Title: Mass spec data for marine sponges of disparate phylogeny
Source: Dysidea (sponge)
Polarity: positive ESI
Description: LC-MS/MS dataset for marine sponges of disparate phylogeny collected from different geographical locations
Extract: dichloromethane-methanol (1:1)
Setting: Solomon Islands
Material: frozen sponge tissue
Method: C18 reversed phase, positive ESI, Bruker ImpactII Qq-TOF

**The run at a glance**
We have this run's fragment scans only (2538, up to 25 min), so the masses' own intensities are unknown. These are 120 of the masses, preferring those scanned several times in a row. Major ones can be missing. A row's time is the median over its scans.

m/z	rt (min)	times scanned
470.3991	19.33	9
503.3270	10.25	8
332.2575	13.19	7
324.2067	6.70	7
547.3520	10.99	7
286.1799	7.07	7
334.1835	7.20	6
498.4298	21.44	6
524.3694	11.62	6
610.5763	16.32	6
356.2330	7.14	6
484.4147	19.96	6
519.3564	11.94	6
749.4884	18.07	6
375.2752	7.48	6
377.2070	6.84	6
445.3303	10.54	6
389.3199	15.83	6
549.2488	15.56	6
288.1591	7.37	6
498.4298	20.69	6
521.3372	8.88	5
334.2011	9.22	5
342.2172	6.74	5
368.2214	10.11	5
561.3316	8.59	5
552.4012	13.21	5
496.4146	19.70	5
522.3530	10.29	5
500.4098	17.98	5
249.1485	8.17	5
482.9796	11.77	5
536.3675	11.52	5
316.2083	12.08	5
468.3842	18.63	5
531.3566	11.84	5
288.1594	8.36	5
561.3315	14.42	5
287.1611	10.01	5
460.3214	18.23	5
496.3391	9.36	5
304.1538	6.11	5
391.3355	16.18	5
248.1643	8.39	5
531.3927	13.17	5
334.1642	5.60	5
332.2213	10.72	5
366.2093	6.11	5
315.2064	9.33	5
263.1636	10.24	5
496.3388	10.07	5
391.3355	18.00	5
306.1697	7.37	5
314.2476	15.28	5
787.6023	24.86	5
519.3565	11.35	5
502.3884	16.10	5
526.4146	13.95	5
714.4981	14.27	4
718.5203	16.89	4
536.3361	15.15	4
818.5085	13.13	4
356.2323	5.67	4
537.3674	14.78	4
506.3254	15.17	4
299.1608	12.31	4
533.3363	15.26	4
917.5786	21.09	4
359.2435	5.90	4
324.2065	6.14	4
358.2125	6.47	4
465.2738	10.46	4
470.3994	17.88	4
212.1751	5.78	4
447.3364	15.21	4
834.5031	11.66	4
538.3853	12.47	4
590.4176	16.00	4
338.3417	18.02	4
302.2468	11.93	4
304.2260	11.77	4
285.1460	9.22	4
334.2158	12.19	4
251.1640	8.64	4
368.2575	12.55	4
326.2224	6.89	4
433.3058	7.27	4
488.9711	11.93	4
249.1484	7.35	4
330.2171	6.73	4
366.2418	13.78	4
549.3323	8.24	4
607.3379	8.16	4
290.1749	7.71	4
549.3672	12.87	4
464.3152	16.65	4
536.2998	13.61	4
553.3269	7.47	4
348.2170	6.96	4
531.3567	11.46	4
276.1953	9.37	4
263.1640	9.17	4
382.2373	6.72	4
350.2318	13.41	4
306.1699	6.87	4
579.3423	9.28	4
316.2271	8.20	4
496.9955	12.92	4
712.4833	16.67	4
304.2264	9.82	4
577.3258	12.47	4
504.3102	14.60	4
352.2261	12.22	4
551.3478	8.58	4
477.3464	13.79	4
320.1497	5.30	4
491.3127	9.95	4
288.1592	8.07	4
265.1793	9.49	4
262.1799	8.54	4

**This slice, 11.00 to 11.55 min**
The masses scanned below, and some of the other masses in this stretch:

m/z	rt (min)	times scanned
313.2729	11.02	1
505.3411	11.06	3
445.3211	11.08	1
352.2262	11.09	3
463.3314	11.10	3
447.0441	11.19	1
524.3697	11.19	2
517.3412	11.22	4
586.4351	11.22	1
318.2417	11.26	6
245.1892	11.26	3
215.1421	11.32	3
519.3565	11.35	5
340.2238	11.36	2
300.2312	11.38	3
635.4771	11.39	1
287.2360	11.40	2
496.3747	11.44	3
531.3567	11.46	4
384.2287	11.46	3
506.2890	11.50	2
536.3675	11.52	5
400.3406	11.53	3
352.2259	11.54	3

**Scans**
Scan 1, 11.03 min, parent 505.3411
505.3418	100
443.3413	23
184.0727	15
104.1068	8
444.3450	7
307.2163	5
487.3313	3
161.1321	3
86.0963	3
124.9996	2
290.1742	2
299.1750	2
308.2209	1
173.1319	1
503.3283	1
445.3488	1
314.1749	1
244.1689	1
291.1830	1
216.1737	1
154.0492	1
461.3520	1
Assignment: Losses from the precursor: H2O to 487.3313. Low-mass fragments fit 173.1319 C13H17+, 161.1321 C12H17+, 104.1068 C5H14NO+, 86.0963 C5H12N+. Often a marker: 104.1068 (choline); isomers are possible.

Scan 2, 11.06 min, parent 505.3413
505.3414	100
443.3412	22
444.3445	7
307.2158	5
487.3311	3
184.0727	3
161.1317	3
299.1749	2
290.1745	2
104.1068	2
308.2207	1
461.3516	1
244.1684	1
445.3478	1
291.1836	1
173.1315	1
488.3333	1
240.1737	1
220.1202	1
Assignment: Tentative composition C32H45N2O3+.
Annotated peaks:
  m/z 104.1068 C5H14NO+
  m/z 161.1317 C12H17+
  m/z 173.1315 C13H17+
  m/z 240.1737 C17H22N+
  m/z 244.1684 C16H22NO+
  m/z 290.1745 C17H24NO3+
  m/z 299.1749 C18H23N2O2+
  m/z 307.2158 C21H27N2+
  m/z 443.3412 C31H43N2+ loss of CH2O3
  m/z 461.3516 C31H45N2O+ loss of CO2
  m/z 487.3311 C32H43N2O2+ loss of H2O
  m/z 505.3414 C32H45N2O3+ precursor

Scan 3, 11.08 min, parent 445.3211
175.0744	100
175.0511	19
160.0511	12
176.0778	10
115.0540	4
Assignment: The ion is C30H41N2O+. Another ion of the same compound would help confirm this. Much of the strong signal is not assigned to this ion.

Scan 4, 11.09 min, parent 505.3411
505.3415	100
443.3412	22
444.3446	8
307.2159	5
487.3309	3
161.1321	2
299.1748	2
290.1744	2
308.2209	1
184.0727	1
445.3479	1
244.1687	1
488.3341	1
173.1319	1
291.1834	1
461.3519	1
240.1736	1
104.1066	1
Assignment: Tentative composition C32H45N2O3+.
Annotated peaks:
  m/z 161.1321 C12H17+
  m/z 173.1319 C13H17+
  m/z 244.1687 C16H22NO+
  m/z 290.1744 C17H24NO3+
  m/z 299.1748 C18H23N2O2+
  m/z 307.2159 C21H27N2+
  m/z 443.3412 C31H43N2+ loss of CH2O3
  m/z 461.3519 C31H45N2O+ loss of CO2
  m/z 487.3309 C32H43N2O2+ loss of H2O
  m/z 505.3415 C32H45N2O3+ precursor

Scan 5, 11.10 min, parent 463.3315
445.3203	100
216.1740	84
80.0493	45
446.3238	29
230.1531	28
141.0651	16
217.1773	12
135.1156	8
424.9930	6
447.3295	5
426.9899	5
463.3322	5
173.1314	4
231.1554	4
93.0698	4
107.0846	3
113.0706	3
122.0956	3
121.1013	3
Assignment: Likely formula C30H42N2O2 ([M+H]+, ion C30H43N2O2+).
Annotated peaks:
  m/z 80.0493 C5H6N+
  m/z 141.0651 C6H9N2O2+
  m/z 173.1314 C13H17+
  m/z 216.1740 C15H22N+
  m/z 230.1531 C15H20NO+
  m/z 445.3203 C30H41N2O+ loss of H2O
  m/z 463.3322 C30H43N2O2+ precursor
Chance of each structure for C30H42N2O2 [M+H]+:
  0.10 O=Cc1ccc(C(C2CCCC2)C2CC(C3CCC4CCC5(CCCC5)C4N3)C3(O)CN23)cc1
  0.90 not listed

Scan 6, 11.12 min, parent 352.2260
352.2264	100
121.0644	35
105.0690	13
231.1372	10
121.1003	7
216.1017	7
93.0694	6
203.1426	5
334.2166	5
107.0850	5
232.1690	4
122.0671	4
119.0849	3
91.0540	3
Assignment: Likely formula C23H29NO2 ([M+H]+, ion C23H30NO2+).
Annotated peaks:
  m/z 91.0540 C7H7+
  m/z 93.0694 C7H9+
  m/z 105.0690 C8H9+
  m/z 107.0850 C8H11+
  m/z 119.0849 C9H11+
  m/z 121.0644 C8H9O+
  m/z 203.1426 C14H19O+
  m/z 216.1017 C13H14NO2+
  m/z 231.1372 C15H19O2+
  m/z 232.1690 C15H22NO+
  m/z 334.2166 C23H28NO+ loss of H2O
  m/z 352.2264 C23H30NO2+ precursor

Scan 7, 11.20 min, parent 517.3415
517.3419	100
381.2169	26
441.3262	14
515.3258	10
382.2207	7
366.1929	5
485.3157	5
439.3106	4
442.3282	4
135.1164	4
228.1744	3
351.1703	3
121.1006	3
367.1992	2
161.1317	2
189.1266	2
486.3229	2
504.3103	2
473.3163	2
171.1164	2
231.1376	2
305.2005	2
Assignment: Tentative formulas, best first: C33H45N2O3+ 0.34. Losses from the precursor: CH4O to 485.3157. Low-mass fragments fit 171.1164 C13H15+, 161.1317 C12H17+.

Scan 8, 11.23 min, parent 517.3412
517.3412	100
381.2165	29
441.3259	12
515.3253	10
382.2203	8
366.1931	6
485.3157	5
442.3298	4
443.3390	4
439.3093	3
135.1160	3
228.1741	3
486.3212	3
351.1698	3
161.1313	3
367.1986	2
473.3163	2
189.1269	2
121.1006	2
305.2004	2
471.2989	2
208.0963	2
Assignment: Tentative formulas, best first: C33H45N2O3+ 0.29. Losses from the precursor: CH4O to 485.3157.

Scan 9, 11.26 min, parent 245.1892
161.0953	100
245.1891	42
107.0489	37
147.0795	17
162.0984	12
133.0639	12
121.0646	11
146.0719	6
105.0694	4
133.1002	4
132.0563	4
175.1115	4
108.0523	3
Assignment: The ion is C17H25O+.
Annotated peaks:
  m/z 105.0694 C8H9+
  m/z 107.0489 C7H7O+
  m/z 121.0646 C8H9O+
  m/z 133.0639 C9H9O+
  m/z 147.0795 C10H11O+ loss of C7H14
  m/z 161.0953 C11H13O+ loss of C6H12
  m/z 245.1891 C17H25O+ precursor

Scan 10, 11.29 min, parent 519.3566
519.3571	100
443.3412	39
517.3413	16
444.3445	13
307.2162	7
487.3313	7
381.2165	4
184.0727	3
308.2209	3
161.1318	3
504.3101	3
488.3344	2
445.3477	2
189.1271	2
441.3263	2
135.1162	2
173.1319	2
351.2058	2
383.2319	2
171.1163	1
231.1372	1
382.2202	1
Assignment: Tentative composition C33H47N2O3+.
Annotated peaks:
  m/z 161.1318 C12H17+
  m/z 173.1319 C13H17+
  m/z 189.1271 C13H17O+
  m/z 307.2162 C21H27N2+
  m/z 351.2058 C22H27N2O2+
  m/z 381.2165 C23H29N2O3+
  m/z 383.2319 C23H31N2O3+
  m/z 441.3263 C31H41N2+ loss of C2H6O3
  m/z 443.3412 C31H43N2+ loss of C2H4O3
  m/z 487.3313 C32H43N2O2+ loss of CH4O
  m/z 519.3571 C33H47N2O3+ precursor

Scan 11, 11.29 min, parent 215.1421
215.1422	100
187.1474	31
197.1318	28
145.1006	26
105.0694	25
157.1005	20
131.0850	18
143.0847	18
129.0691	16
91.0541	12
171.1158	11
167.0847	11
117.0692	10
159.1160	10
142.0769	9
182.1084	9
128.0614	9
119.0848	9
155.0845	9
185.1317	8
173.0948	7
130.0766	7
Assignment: The ion is C15H19O+. Likely class: Prenol lipids.
Annotated peaks:
  m/z 91.0541 C7H7+
  m/z 105.0694 C8H9+
  m/z 117.0692 C9H9+ loss of C6H10O
  m/z 119.0848 C9H11+ loss of C6H8O
  m/z 128.0614 C10H8+•
  m/z 129.0691 C10H9+ loss of C5H10O
  m/z 130.0766 C10H10+•
  m/z 131.0850 C10H11+ loss of C5H8O
  m/z 142.0769 C11H10+•
  m/z 143.0847 C11H11+ loss of C4H8O
  m/z 145.1006 C11H13+ loss of C4H6O
  m/z 155.0845 C12H11+ loss of C3H8O
  m/z 157.1005 C12H13+ loss of C3H6O
  m/z 159.1160 C12H15+ loss of C3H4O
  m/z 167.0847 C13H11+
  m/z 171.1158 C13H15+ loss of C2H4O
  m/z 173.0948 C12H13O+ loss of C3H6
  m/z 182.1084 C14H14+•
  m/z 185.1317 C14H17+ loss of CH2O
  m/z 187.1474 C14H19+ loss of CO
  m/z 197.1318 C15H17+ loss of H2O
  m/z 215.1422 C15H19O+ precursor

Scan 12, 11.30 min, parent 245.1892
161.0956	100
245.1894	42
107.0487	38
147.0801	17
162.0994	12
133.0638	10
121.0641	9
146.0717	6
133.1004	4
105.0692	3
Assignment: The ion is C17H25O+.
Annotated peaks:
  m/z 107.0487 C7H7O+
  m/z 121.0641 C8H9O+
  m/z 133.0638 C9H9O+
  m/z 133.1004 C10H13+
  m/z 147.0801 C10H11O+ loss of C7H14
  m/z 161.0956 C11H13O+ loss of C6H12
  m/z 245.1894 C17H25O+ precursor

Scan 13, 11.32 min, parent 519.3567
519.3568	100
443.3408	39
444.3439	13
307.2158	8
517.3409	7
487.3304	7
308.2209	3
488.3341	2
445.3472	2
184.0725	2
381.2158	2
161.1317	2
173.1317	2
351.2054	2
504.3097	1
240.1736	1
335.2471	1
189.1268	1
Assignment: Tentative composition C33H47N2O3+.
Annotated peaks:
  m/z 307.2158 C21H27N2+
  m/z 443.3408 C31H43N2+ loss of C2H4O3
  m/z 487.3304 C32H43N2O2+ loss of CH4O
  m/z 519.3568 C33H47N2O3+ precursor

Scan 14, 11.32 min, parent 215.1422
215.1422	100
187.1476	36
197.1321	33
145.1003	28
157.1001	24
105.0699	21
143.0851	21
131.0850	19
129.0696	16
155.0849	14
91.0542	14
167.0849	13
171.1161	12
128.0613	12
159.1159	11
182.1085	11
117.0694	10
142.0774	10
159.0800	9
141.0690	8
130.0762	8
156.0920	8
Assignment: The ion is C15H19O+. Likely class: Prenol lipids.
Annotated peaks:
  m/z 91.0542 C7H7+
  m/z 105.0699 C8H9+
  m/z 117.0694 C9H9+ loss of C6H10O
  m/z 128.0613 C10H8+•
  m/z 129.0696 C10H9+ loss of C5H10O
  m/z 131.0850 C10H11+ loss of C5H8O
  m/z 141.0690 C11H9+ loss of C4H10O
  m/z 142.0774 C11H10+•
  m/z 143.0851 C11H11+ loss of C4H8O
  m/z 145.1003 C11H13+ loss of C4H6O
  m/z 155.0849 C12H11+ loss of C3H8O
  m/z 157.1001 C12H13+ loss of C3H6O
  m/z 159.0800 C11H11O+ loss of C4H8
  m/z 159.1159 C12H15+ loss of C3H4O
  m/z 167.0849 C13H11+
  m/z 171.1161 C13H15+ loss of C2H4O
  m/z 182.1085 C14H14+•
  m/z 187.1476 C14H19+ loss of CO
  m/z 197.1321 C15H17+ loss of H2O
  m/z 215.1422 C15H19O+ precursor

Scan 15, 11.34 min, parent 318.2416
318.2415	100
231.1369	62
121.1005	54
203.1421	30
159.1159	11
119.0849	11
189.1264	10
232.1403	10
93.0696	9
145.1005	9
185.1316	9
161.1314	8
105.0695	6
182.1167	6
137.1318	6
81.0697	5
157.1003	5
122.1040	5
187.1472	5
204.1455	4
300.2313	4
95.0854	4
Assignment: The ion is C20H32NO2+. Likely class: Prenol lipids.
Annotated peaks:
  m/z 81.0697 C6H9+
  m/z 93.0696 C7H9+
  m/z 95.0854 C7H11+
  m/z 105.0695 C8H9+
  m/z 119.0849 C9H11+
  m/z 137.1318 C10H17+
  m/z 145.1005 C11H13+
  m/z 157.1003 C12H13+
  m/z 159.1159 C12H15+
  m/z 161.1314 C12H17+
  m/z 182.1167 C10H16NO2+
  m/z 185.1316 C14H17+
  m/z 187.1472 C14H19+
  m/z 189.1264 C13H17O+
  m/z 203.1421 C14H19O+
  m/z 231.1369 C15H19O2+ loss of C5H13N
  m/z 300.2313 C20H30NO+ loss of H2O
  m/z 318.2415 C20H32NO2+ precursor

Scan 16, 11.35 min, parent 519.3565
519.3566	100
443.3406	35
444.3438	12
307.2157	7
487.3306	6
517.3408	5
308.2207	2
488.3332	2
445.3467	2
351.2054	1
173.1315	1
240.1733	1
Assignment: Tentative composition C33H47N2O3+.
Annotated peaks:
  m/z 307.2157 C21H27N2+
  m/z 443.3406 C31H43N2+ loss of C2H4O3
  m/z 487.3306 C32H43N2O2+ loss of CH4O
  m/z 519.3566 C33H47N2O3+ precursor

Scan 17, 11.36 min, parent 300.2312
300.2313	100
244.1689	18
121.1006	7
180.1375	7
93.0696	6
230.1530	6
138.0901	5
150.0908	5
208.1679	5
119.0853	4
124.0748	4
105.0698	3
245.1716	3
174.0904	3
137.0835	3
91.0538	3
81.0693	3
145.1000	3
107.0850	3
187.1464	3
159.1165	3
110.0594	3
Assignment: Likely formula C20H29NO ([M+H]+, ion C20H30NO+).
Annotated peaks:
  m/z 81.0693 C6H9+
  m/z 91.0538 C7H7+
  m/z 93.0696 C7H9+
  m/z 105.0698 C8H9+
  m/z 107.0850 C8H11+
  m/z 110.0594 C6H8NO+
  m/z 119.0853 C9H11+
  m/z 124.0748 C7H10NO+
  m/z 137.0835 C8H11NO+•
  m/z 145.1000 C11H13+
  m/z 150.0908 C9H12NO+
  m/z 159.1165 C12H15+
  m/z 174.0904 C11H12NO+
  m/z 180.1375 C11H18NO+
  m/z 230.1530 C15H20NO+ loss of C5H10
  m/z 244.1689 C16H22NO+ loss of C4H8
  m/z 300.2313 C20H30NO+ precursor

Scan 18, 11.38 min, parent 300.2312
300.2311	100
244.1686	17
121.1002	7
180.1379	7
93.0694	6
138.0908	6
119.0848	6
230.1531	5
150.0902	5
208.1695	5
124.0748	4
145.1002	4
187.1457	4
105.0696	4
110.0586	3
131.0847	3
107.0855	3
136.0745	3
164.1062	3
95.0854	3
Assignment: Likely formula C20H29NO ([M+H]+, ion C20H30NO+).
Annotated peaks:
  m/z 93.0694 C7H9+
  m/z 95.0854 C7H11+
  m/z 105.0696 C8H9+
  m/z 107.0855 C8H11+
  m/z 119.0848 C9H11+
  m/z 124.0748 C7H10NO+
  m/z 131.0847 C10H11+
  m/z 136.0745 C8H10NO+
  m/z 138.0908 C8H12NO+
  m/z 145.1002 C11H13+
  m/z 150.0902 C9H12NO+
  m/z 164.1062 C10H14NO+
  m/z 180.1379 C11H18NO+
  m/z 208.1695 C13H22NO+ loss of C7H8
  m/z 230.1531 C15H20NO+ loss of C5H10
  m/z 244.1686 C16H22NO+ loss of C4H8
  m/z 300.2311 C20H30NO+ precursor

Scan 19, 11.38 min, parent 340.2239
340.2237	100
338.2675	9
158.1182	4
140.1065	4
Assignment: The ion is C20H31NNaO2+. Another ion of the same compound would help confirm this.

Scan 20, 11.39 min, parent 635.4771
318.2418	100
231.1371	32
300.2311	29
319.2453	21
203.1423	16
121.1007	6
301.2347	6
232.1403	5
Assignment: Tentative composition C40H63N2O4+.
Annotated peaks:
  m/z 203.1423 C14H19O+
  m/z 231.1371 C15H19O2+
  m/z 300.2311 C20H30NO+
  m/z 318.2418 C20H32NO2+

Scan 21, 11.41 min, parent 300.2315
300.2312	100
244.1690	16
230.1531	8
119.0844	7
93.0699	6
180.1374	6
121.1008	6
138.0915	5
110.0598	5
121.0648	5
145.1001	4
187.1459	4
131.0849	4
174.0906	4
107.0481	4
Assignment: Likely formula C20H29NO ([M+H]+, ion C20H30NO+).
Annotated peaks:
  m/z 93.0699 C7H9+
  m/z 107.0481 C7H7O+
  m/z 110.0598 C6H8NO+
  m/z 119.0844 C9H11+
  m/z 121.0648 C8H9O+
  m/z 131.0849 C10H11+
  m/z 138.0915 C8H12NO+
  m/z 145.1001 C11H13+
  m/z 174.0906 C11H12NO+
  m/z 180.1374 C11H18NO+
  m/z 230.1531 C15H20NO+ loss of C5H10
  m/z 244.1690 C16H22NO+ loss of C4H8
  m/z 300.2312 C20H30NO+ precursor

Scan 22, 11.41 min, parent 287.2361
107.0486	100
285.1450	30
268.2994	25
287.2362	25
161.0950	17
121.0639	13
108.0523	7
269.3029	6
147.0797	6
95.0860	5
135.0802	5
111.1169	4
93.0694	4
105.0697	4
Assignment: The ion is C20H31O+.
Annotated peaks:
  m/z 95.0860 C7H11+
  m/z 107.0486 C7H7O+
  m/z 111.1169 C8H15+
  m/z 121.0639 C8H9O+
  m/z 135.0802 C9H11O+
  m/z 147.0797 C10H11O+
  m/z 161.0950 C11H13O+
  m/z 287.2362 C20H31O+ precursor
Chance of each structure for C20H30O [M+H]+:
  0.15 14-Isopropylpodocarpa-8,11,13-trien-13-ol, CC(C)c1c(O)ccc2c1CCC1C(C)(C)CCCC21C
  0.05 Ferruginol, CC(C)c1cc2c(cc1O)C1(C)CCCC(C)(C)C1CC2
  0.80 not listed

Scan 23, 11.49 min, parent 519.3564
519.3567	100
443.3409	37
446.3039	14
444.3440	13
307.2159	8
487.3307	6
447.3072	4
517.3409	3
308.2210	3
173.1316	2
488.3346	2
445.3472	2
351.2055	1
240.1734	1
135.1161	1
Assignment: Tentative composition C33H47N2O3+.
Annotated peaks:
  m/z 173.1316 C13H17+
  m/z 307.2159 C21H27N2+
  m/z 443.3409 C31H43N2+ loss of C2H4O3
  m/z 446.3039 C30H40NO2+ loss of C3H7NO
  m/z 487.3307 C32H43N2O2+ loss of CH4O
  m/z 519.3567 C33H47N2O3+ precursor

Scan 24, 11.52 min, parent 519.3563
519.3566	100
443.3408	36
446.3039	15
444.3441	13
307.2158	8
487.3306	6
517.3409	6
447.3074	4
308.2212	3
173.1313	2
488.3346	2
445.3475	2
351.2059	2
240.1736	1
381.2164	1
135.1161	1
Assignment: Tentative composition C33H47N2O3+.
Annotated peaks:
  m/z 173.1313 C13H17+
  m/z 240.1736 C17H22N+
  m/z 307.2158 C21H27N2+
  m/z 351.2059 C22H27N2O2+
  m/z 381.2164 C23H29N2O3+
  m/z 443.3408 C31H43N2+ loss of C2H4O3
  m/z 446.3039 C30H40NO2+ loss of C3H7NO
  m/z 487.3306 C32H43N2O2+ loss of CH4O
  m/z 519.3566 C33H47N2O3+ precursor

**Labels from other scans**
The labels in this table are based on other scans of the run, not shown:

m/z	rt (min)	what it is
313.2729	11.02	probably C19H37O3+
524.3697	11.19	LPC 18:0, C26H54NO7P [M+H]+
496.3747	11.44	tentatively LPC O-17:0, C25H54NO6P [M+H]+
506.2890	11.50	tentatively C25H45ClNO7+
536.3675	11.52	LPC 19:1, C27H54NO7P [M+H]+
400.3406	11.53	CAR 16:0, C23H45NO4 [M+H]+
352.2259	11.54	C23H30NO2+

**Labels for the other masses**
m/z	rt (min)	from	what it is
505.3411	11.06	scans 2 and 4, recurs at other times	tentatively C32H45N2O3+ (perhaps background, or a peak's tail)
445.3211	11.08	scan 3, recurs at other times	probably C30H41N2O+ (the spectrum may be mixed) (perhaps background, or a peak's tail)
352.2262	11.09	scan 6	probably C23H29NO2 [M+H]+
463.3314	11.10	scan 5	probably C30H42N2O2 [M+H]+
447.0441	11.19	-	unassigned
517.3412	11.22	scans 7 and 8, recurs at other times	unassigned (perhaps background, or a peak's tail)
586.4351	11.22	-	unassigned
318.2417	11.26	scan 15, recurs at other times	C20H32NO2+ (perhaps background, or a peak's tail)
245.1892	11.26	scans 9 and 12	C17H25O+
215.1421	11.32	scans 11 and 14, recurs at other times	C15H19O+ (perhaps background, or a peak's tail)
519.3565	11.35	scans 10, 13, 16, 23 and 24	tentatively C33H47N2O3+
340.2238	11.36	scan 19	probably C20H31NNaO2+
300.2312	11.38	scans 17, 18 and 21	probably C20H29NO [M+H]+
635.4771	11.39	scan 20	tentatively C40H63N2O4+
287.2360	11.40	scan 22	C20H31O+
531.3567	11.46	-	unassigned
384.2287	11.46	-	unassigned